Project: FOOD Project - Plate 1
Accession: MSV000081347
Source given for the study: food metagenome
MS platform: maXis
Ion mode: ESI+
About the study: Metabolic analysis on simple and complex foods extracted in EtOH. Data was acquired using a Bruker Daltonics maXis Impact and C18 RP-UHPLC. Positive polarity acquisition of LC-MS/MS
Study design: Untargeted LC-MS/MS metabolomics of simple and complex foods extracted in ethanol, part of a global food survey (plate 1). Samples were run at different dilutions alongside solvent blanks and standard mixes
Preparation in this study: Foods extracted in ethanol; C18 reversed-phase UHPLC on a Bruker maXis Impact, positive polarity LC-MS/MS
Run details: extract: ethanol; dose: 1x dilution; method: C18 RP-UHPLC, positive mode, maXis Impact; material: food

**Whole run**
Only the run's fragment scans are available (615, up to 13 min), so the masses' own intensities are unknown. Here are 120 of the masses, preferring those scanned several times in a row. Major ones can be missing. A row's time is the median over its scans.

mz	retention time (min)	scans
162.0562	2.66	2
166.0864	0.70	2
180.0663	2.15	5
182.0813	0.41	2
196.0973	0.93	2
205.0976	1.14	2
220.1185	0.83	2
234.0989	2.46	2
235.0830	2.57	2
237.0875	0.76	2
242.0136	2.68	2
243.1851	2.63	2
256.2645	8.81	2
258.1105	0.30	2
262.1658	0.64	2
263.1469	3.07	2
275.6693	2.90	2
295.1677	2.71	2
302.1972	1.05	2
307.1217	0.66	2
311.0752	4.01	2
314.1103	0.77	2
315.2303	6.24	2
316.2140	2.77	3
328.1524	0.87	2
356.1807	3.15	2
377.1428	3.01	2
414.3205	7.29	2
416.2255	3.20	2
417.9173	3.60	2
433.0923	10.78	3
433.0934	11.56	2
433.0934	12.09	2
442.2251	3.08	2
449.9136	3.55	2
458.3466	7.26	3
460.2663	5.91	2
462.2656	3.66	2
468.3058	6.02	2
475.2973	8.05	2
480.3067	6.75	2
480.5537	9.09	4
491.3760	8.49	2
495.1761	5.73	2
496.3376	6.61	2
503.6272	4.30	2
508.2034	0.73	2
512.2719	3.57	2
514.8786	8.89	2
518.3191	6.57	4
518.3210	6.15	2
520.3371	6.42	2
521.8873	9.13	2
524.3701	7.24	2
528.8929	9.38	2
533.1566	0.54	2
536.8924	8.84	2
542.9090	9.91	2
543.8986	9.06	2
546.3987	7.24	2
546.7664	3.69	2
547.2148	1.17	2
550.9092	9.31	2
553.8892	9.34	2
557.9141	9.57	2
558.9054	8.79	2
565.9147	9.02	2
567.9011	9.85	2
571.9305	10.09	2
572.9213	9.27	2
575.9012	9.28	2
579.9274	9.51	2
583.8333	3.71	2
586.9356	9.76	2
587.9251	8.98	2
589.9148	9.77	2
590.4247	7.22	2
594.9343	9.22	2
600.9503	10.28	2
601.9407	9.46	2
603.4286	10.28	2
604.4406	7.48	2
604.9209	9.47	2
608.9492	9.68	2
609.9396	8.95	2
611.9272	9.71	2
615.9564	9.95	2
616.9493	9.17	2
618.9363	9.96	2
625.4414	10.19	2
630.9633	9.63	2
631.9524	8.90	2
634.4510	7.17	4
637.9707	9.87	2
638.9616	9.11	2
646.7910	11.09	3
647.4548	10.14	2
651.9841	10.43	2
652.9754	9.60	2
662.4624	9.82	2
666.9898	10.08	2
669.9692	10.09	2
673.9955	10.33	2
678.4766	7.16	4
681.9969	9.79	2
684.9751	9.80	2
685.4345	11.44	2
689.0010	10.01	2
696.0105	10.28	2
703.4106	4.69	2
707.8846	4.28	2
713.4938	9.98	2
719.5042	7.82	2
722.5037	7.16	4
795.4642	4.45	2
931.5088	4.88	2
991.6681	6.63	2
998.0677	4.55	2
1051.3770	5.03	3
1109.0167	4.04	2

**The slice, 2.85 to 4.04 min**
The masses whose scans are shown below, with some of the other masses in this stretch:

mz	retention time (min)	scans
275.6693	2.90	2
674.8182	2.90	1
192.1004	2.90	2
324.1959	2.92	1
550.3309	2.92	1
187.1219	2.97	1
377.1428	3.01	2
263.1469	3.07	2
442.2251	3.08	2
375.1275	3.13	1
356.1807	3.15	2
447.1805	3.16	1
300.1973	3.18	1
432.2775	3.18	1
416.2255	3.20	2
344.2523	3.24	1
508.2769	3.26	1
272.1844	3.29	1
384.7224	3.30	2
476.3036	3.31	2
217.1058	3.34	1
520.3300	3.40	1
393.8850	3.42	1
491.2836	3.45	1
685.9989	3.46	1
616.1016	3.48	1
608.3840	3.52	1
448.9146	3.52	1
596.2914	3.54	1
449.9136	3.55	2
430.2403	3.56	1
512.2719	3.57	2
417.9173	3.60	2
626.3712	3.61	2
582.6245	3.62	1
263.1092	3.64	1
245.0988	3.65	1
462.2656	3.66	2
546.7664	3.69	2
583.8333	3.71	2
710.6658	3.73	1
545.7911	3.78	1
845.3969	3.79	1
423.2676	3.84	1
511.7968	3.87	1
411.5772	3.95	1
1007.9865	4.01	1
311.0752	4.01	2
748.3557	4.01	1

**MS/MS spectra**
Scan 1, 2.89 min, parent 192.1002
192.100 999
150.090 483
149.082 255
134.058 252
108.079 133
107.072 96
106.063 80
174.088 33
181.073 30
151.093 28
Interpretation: Composition C11H14NO2+; not identified further. Confidence 1.00. Likely class: Pyridines and derivatives.
Peak formulas, by exact mass:
m/z 192.100 C11H14NO2+ precursor
m/z 150.090 C9H12NO+ (C2H2O lost)
m/z 134.058 C8H8NO+ (C3H6O lost)
m/z 108.079 C7H10N+ (C4H4O2 lost)
m/z 106.063 C7H8N+ (C4H6O2 lost)

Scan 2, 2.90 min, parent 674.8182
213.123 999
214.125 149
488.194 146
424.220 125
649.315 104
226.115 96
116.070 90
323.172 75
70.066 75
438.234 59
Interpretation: Fragments with one fitting formula: 116.070 C5H10NO2+, 70.066 C4H8N+.

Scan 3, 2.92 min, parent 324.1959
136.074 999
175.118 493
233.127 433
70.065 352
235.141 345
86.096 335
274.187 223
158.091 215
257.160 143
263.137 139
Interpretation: Fragments with one fitting formula: 86.096 C5H12N+, 70.065 C4H8N+. Possible markers: 86.096 (leucine or isoleucine immonium), 70.065 (proline immonium).

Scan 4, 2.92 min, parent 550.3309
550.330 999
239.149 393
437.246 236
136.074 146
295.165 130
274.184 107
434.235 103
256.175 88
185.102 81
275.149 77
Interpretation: C26H44N7O6+; most likely C26H43N7O6 as [M+H]+. No structure assigned. Confidence 0.98. Likely class: Polypeptides.
Peak formulas, by exact mass:
m/z 550.330 C26H44N7O6+ precursor
m/z 437.246 C20H33N6O5+
m/z 434.235 C21H32N5O5+
m/z 274.184 C11H24N5O3+
m/z 185.102 C7H13N4O2+
Candidates for C26H43N7O6 [M+H]+, with the chance of each:
CC(C)CC(NC(=O)C(Cc1ccc(O)cc1)NC(=O)C(CCCN=C(N)N)NC(=O)C(N)C(C)C)C(=O)O (0.25)
CCC(C)C(NC(=O)C(Cc1ccc(O)cc1)NC(=O)C(CCCNC(=N)N)NC(=O)C(N)C(C)C)C(=O)O (in silico) (0.09)
none of these (0.66)

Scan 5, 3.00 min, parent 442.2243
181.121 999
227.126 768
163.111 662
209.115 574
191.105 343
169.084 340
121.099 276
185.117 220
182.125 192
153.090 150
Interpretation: C18H36NO11+; most likely C18H32O11 as [M+NH4]+. No structure assigned. Confidence 0.97.
Peak formulas, by exact mass:
m/z 227.126 C12H19O4+
m/z 209.115 C12H17O3+
m/z 191.105 C12H15O2+
m/z 185.117 C10H17O3+
m/z 181.121 C11H17O2+
m/z 169.084 C9H13O3+
m/z 163.111 C11H15O+
m/z 153.090 C9H13O2+
m/z 121.099 C9H13+

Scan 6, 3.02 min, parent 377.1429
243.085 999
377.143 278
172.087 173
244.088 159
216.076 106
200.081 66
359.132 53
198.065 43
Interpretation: Riboflavin, C17H20N4O6, [M+H]+, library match (level 2). SMILES Cc1cc2nc3c(=O)[nH]c(=O)nc-3n(CC(O)C(O)C(O)CO)c2cc1C.
Peak formulas, by exact mass:
m/z 377.143 C17H21N4O6+ precursor
m/z 359.132 C17H19N4O5+ (H2O lost)
m/z 200.081 C11H10N3O+
m/z 198.065 C11H8N3O+
m/z 172.087 C10H10N3+

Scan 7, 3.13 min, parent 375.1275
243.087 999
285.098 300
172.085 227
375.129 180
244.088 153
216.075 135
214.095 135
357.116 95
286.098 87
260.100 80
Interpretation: C17H19N4O6+; most likely C17H18N4O6 as [M+H]+. No structure assigned. Confidence 0.95.
Peak formulas, by exact mass:
m/z 375.129 C17H19N4O6+ precursor
m/z 357.116 C17H17N4O5+ (H2O lost)
m/z 285.098 C14H13N4O3+ (C3H6O3 lost)
m/z 260.100 C13H14N3O3+
m/z 243.087 C12H11N4O2+
m/z 216.075 C11H10N3O2+
m/z 214.095 C12H12N3O+
m/z 172.085 C10H10N3+
Candidates for C17H18N4O6 [M+H]+, with the chance of each:
Cc1cc2nc3c(=O)[nH]c(=O)nc-3n(CC(O)C(O)C(=O)CO)c2cc1C (0.27)
Cc1cc2nc3c(=O)[nH]c(=O)nc-3n(CC3OC(O)C(O)C3O)c2cc1C (0.06)
none of these (0.67)

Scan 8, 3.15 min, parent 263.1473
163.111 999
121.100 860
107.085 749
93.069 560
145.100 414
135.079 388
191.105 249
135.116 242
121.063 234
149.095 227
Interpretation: Tentative formulas, best first: C12H23O6+, score 0.70. Top candidate: [M+H]+ of C12H22O6. Under C12H23O6+: fragment formulas: 191.105 C12H15O2+, 163.111 C11H15O+, 149.095 C10H13O+, 145.100 C11H13+, 135.116 C10H15+, 135.079 C9H11O+, 121.100 C9H13+, 121.063 C8H9O+, 107.085 C8H11+, 93.069 C7H9+.

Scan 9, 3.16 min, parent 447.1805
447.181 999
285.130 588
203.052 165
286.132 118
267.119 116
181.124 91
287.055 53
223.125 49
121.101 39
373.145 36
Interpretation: Comes out with scan 5, and the two masses fit one molecule, C18H32O11, as [M+NH4]+ there and [M+Na]+ here. That would make the ion C18H32NaO11+.
Peak formulas, by exact mass:
m/z 447.181 C18H32NaO11+ precursor
m/z 285.130 C12H22NaO6+
m/z 267.119 C12H20NaO5+
m/z 181.124 C11H17O2+
m/z 121.101 C9H13+

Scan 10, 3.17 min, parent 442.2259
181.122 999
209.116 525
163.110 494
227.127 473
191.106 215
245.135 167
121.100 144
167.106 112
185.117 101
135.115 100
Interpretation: C18H36NO11+; most likely C18H32O11 as [M+NH4]+. No structure assigned. Confidence 0.97.
Peak formulas, by exact mass:
m/z 245.135 C12H21O5+
m/z 227.127 C12H19O4+
m/z 209.116 C12H17O3+
m/z 191.106 C12H15O2+
m/z 185.117 C10H17O3+
m/z 181.122 C11H17O2+
m/z 167.106 C10H15O2+
m/z 163.110 C11H15O+
m/z 135.115 C10H15+
m/z 121.100 C9H13+

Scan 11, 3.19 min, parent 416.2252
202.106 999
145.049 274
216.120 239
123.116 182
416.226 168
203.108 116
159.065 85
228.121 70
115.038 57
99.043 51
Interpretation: C20H34NO8+; most likely C20H33NO8 as [M+H]+. No structure assigned. Confidence 0.93.
Peak formulas, by exact mass:
m/z 416.226 C20H34NO8+ precursor
m/z 228.121 C11H18NO4+
m/z 216.120 C10H18NO4+
m/z 202.106 C9H16NO4+
m/z 159.065 C7H11O4+
m/z 145.049 C6H9O4+
m/z 123.116 C9H15+
m/z 115.038 C5H7O3+
m/z 99.043 C5H7O2+

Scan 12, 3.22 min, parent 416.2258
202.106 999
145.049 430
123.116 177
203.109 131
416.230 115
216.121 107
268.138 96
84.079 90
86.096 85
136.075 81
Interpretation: C20H34NO8+; most likely C20H33NO8 as [M+H]+. No structure assigned. Confidence 0.90.
Peak formulas, by exact mass:
m/z 416.230 C20H34NO8+ precursor
m/z 268.138 C10H22NO7+
m/z 216.121 C10H18NO4+
m/z 202.106 C9H16NO4+
m/z 145.049 C6H9O4+
m/z 136.075 C8H10NO+
m/z 123.116 C9H15+
m/z 86.096 C5H12N+
m/z 84.079 C5H10N+
Candidates for C20H33NO8 [M+H]+, with the chance of each:
COC(=O)CCC(=O)OC1CC(C)(C)N(CCOC(=O)CCC(=O)O)C(C)(C)C1 (in silico) (0.21)
none of these (0.79)

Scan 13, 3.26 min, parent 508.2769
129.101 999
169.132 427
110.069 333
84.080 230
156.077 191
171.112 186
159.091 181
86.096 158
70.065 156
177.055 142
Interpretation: Fragments with one fitting formula: 86.096 C5H12N+, 84.080 C5H10N+, 70.065 C4H8N+. Possible markers: 86.096 (leucine or isoleucine immonium), 84.080 (lysine or pipecolate immonium), 70.065 (proline immonium).

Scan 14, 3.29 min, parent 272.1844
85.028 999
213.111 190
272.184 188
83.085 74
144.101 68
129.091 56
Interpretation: [M+H]+ of CAR 7:1, C14H25NO4 (rule-based lipid annotation).
Peak formulas, by exact mass:
m/z 272.184 C14H26NO4+ precursor
m/z 213.111 C11H17O4+ (C3H9N lost)
m/z 144.101 C7H14NO2+
m/z 129.091 C7H13O2+
m/z 85.028 C4H5O2+
m/z 83.085 C6H11+

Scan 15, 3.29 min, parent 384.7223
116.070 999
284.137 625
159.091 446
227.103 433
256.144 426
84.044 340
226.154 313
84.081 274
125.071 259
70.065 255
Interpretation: Fragments with one fitting formula: 116.070 C5H10NO2+, 84.081 C5H10N+, 70.065 C4H8N+. Possible markers: 84.081 (lysine or pipecolate immonium), 70.065 (proline immonium).

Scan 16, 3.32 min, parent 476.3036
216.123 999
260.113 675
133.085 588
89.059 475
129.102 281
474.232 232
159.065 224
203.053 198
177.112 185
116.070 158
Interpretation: Composition C20H46NO11+; not identified further. Confidence 0.93. Likely class: Organooxygen compounds.
Peak formulas, by exact mass:
m/z 260.113 C11H18NO6+
m/z 216.123 C10H18NO4+
m/z 203.053 C8H11O6+
m/z 177.112 C8H17O4+
m/z 159.065 C7H11O4+
m/z 133.085 C6H13O3+
m/z 89.059 C4H9O2+

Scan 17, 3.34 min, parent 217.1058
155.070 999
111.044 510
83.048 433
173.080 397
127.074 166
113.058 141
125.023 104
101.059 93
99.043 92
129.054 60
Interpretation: Tentatively Lactone G (AA-DEG), O=C1CCCCC(=O)OCCOCCO1 (C10H16O5, [M+H]+). Confidence 0.61.
Peak formulas, by exact mass:
m/z 173.080 C8H13O4+ (C2H4O lost)
m/z 155.070 C8H11O3+ (C2H6O2 lost)
m/z 129.054 C6H9O3+ (C4H8O2 lost)
m/z 127.074 C7H11O2+ (C3H6O3 lost)
m/z 113.058 C6H9O2+
m/z 111.044 C6H7O2+
m/z 101.059 C5H9O2+
m/z 99.043 C5H7O2+
m/z 83.048 C5H7O+
Candidates for C10H16O5 [M+H]+, with the chance of each:
Lactone G (AA-DEG), O=C1CCCCC(=O)OCCOCCO1 (0.61)
none of these (0.39)

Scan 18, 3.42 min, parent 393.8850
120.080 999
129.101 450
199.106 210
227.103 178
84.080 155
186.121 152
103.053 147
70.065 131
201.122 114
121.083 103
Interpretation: Fragments with one fitting formula: 84.080 C5H10N+, 70.065 C4H8N+. Possible markers: 84.080 (lysine or pipecolate immonium).

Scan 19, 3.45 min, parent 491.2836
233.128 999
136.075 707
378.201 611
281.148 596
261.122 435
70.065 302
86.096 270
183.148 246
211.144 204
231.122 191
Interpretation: C25H39N4O6+; most likely C25H38N4O6 as [M+H]+. No structure assigned. Confidence 0.96. Likely class: Polypeptides.
Peak formulas, by exact mass:
m/z 378.201 C19H28N3O5+
m/z 281.148 C14H21N2O4+
m/z 261.122 C14H17N2O3+
m/z 233.128 C13H17N2O2+
m/z 211.144 C11H19N2O2+
m/z 183.148 C10H19N2O+
m/z 136.075 C8H10NO+
m/z 86.096 C5H12N+
m/z 70.065 C4H8N+
Candidates for C25H38N4O6 [M+H]+, with the chance of each:
CCC(C)C(N)C(=O)N1CCCC1C(=O)NC(Cc1ccc(O)cc1)C(=O)NC(C(=O)O)C(C)C (in silico) (0.11)
CC(C)CC(N)C(=O)N1CCCC1C(=O)NC(Cc1ccc(O)cc1)C(=O)NC(C(=O)O)C(C)C (in silico) (0.08)
none of these (0.81)

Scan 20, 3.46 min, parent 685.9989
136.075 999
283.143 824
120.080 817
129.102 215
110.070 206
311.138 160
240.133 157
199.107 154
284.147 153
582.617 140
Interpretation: No annotation.

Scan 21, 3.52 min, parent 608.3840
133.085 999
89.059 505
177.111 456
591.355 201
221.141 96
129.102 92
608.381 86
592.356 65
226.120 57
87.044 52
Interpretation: Tentative: HO-PEG13-OH (C26H54O14, [M+NH4]+), OCCOCCOCCOCCOCCOCCOCCOCCOCCOCCOCCOCCOCCO, or a close isomer.
Peak formulas, by exact mass:
m/z 608.381 C26H58NO14+ precursor
m/z 591.355 C26H55O14+ (NH3 lost)
m/z 177.111 C8H17O4+
m/z 133.085 C6H13O3+
m/z 89.059 C4H9O2+
m/z 87.044 C4H7O2+

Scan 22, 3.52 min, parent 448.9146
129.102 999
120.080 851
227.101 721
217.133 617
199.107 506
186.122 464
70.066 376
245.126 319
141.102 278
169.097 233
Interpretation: Fragments with one fitting formula: 70.066 C4H8N+. Possible markers: 70.066 (proline immonium).

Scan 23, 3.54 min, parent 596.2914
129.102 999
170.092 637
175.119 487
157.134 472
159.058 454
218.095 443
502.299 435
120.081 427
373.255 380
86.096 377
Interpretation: Fragments with one fitting formula: 86.096 C5H12N+. Possible markers: 86.096 (leucine or isoleucine immonium).

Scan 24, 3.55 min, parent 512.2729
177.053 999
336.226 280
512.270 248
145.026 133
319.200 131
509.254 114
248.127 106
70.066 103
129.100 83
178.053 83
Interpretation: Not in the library, but it fragments like Di-feruloyl-spermidine (COc1cc(C=CC(=O)NCCCCNCCCNC(=O)C=Cc2ccc(O)c(OC)c2)ccc1O) offset by +14.0157 = +CH2. Formula C28H37N3O6, [M+H]+. The formula is firmer than the structure.
Peak formulas, by exact mass:
m/z 512.270 C28H38N3O6+ precursor
m/z 336.226 C18H30N3O3+
m/z 319.200 C18H27N2O3+
m/z 248.127 C14H18NO3+
m/z 177.053 C10H9O3+

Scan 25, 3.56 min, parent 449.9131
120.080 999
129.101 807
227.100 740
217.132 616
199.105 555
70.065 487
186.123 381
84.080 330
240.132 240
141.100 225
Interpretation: Fragments with one fitting formula: 84.080 C5H10N+, 70.065 C4H8N+. Possible markers: 84.080 (lysine or pipecolate immonium), 70.065 (proline immonium).

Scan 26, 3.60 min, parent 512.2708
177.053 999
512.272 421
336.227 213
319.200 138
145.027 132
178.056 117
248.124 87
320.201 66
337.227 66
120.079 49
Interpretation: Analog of Di-feruloyl-spermidine (COc1cc(C=CC(=O)NCCCCNCCCNC(=O)C=Cc2ccc(O)c(OC)c2)ccc1O); mass difference +14.0157, +CH2. So [M+H]+ of C28H37N3O6. Likely change: one more CH2 (methylated form or homolog). Treat the relationship as a lead only.
Peak formulas, by exact mass:
m/z 512.272 C28H38N3O6+ precursor
m/z 337.227 C22H29N2O+
m/z 336.227 C18H30N3O3+
m/z 319.200 C18H27N2O3+
m/z 177.053 C10H9O3+
m/z 145.027 C9H5O2+

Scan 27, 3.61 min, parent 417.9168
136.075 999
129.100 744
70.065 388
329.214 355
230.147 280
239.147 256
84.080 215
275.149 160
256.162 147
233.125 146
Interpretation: Fragments with one fitting formula: 84.080 C5H10N+, 70.065 C4H8N+. Possible markers: 84.080 (lysine or pipecolate immonium), 70.065 (proline immonium).

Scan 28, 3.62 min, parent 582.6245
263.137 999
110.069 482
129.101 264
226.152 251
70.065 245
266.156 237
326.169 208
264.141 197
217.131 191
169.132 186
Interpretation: Fragments with one fitting formula: 70.065 C4H8N+. Possible markers: 70.065 (proline immonium).

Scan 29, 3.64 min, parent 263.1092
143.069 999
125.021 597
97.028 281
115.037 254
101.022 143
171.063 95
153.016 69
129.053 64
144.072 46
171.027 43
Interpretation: C11H19O7+; most likely C11H18O7 as [M+H]+. No structure assigned. Confidence 0.97.
Peak formulas, by exact mass:
m/z 143.069 C7H11O3+
m/z 129.053 C6H9O3+
m/z 125.021 C6H5O3+
m/z 115.037 C5H7O3+
m/z 101.022 C4H5O3+
m/z 97.028 C5H5O2+

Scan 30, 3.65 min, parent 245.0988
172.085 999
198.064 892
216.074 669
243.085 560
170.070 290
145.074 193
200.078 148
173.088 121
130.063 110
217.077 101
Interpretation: Tentative composition C11H17O6+. Another ion of the same compound would help confirm this. Much of the strong signal is not assigned to this ion.

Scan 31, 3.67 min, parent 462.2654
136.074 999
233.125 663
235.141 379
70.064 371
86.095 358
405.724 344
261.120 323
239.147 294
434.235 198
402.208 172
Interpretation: Neutral losses: C2H4 to 434.235. Fragments with one fitting formula: 86.095 C5H12N+, 70.064 C4H8N+. Possible markers: 86.095 (leucine or isoleucine immonium), 70.064 (proline immonium).

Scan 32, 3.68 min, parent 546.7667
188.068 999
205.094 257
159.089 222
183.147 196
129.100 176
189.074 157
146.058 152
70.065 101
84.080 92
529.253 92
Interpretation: Fragments with one fitting formula: 84.080 C5H10N+, 70.065 C4H8N+.

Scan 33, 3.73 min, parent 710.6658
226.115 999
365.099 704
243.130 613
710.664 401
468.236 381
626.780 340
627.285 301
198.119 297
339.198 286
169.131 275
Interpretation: Unknown.

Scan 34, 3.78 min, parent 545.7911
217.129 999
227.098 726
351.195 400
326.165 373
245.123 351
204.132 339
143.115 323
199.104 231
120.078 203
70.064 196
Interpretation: Fragments with one fitting formula: 70.064 C4H8N+. Possible markers: 70.064 (proline immonium).

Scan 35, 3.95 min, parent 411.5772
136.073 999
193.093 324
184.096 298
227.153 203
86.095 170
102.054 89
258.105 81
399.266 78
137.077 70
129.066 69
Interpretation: Fragments with one fitting formula: 102.054 C4H8NO2+, 86.095 C5H12N+. Possible markers: 86.095 (leucine or isoleucine immonium).

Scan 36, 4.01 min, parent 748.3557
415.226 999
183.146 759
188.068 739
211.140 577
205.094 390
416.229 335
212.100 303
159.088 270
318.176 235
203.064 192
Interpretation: Not annotated.

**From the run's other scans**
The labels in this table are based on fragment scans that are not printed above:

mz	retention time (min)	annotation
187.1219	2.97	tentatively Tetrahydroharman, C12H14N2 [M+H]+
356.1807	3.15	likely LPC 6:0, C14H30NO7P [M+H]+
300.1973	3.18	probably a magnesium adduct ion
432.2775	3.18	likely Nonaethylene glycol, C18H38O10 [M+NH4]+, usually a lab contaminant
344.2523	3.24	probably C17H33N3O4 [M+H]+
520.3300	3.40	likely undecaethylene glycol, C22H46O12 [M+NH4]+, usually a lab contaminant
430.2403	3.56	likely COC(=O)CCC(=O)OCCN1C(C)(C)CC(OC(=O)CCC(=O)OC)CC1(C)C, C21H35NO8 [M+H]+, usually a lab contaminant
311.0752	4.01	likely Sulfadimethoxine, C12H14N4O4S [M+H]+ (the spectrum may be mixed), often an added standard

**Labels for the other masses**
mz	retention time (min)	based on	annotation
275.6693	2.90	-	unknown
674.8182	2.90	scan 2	unknown
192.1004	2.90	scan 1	C11H14NO2+
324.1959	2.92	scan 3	unknown
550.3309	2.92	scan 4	probably C26H43N7O6 [M+H]+
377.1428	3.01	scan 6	putatively Riboflavin, C17H20N4O6 [M+H]+
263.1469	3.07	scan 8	unknown
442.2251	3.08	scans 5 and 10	probably C18H32O11 [M+NH4]+
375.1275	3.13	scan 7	probably C17H18N4O6 [M+H]+
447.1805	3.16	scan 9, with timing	probably [M+Na]+ of the molecule that gives 442.2251 (C18H32O11)
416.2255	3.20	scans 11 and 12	probably C20H33NO8 [M+H]+
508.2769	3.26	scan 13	unknown
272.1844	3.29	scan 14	CAR 7:1, C14H25NO4 [M+H]+
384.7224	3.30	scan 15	unknown
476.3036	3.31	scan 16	C20H46NO11+
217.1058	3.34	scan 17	tentatively Lactone G (AA-DEG), C10H16O5 [M+H]+, usually a lab contaminant
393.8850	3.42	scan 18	unknown
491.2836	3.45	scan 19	probably C25H38N4O6 [M+H]+
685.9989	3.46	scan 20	unknown
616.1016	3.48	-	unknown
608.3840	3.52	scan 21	tentatively HO-PEG13-OH or an isomer, C26H54O14 [M+NH4]+, usually a lab contaminant
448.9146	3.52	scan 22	unknown
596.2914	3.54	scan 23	unknown
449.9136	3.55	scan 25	unknown
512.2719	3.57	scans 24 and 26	probably C28H37N3O6 [M+H]+
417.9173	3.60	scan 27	unknown
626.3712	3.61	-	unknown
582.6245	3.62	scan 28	unknown
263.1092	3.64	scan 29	probably C11H18O7 [M+H]+
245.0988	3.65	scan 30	tentatively C11H17O6+ (the spectrum may be mixed)
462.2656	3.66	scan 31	unknown
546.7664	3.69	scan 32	unknown
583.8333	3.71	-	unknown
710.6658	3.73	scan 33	unknown
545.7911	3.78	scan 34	unknown
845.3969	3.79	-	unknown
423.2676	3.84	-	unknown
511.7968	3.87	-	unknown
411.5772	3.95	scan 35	unknown
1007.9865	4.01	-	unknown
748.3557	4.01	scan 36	unknown

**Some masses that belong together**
- At 3.08 min, 2 masses probably come from one molecule, C18H32O11: 442.2251 [M+NH4]+ and 447.1805 [M+Na]+.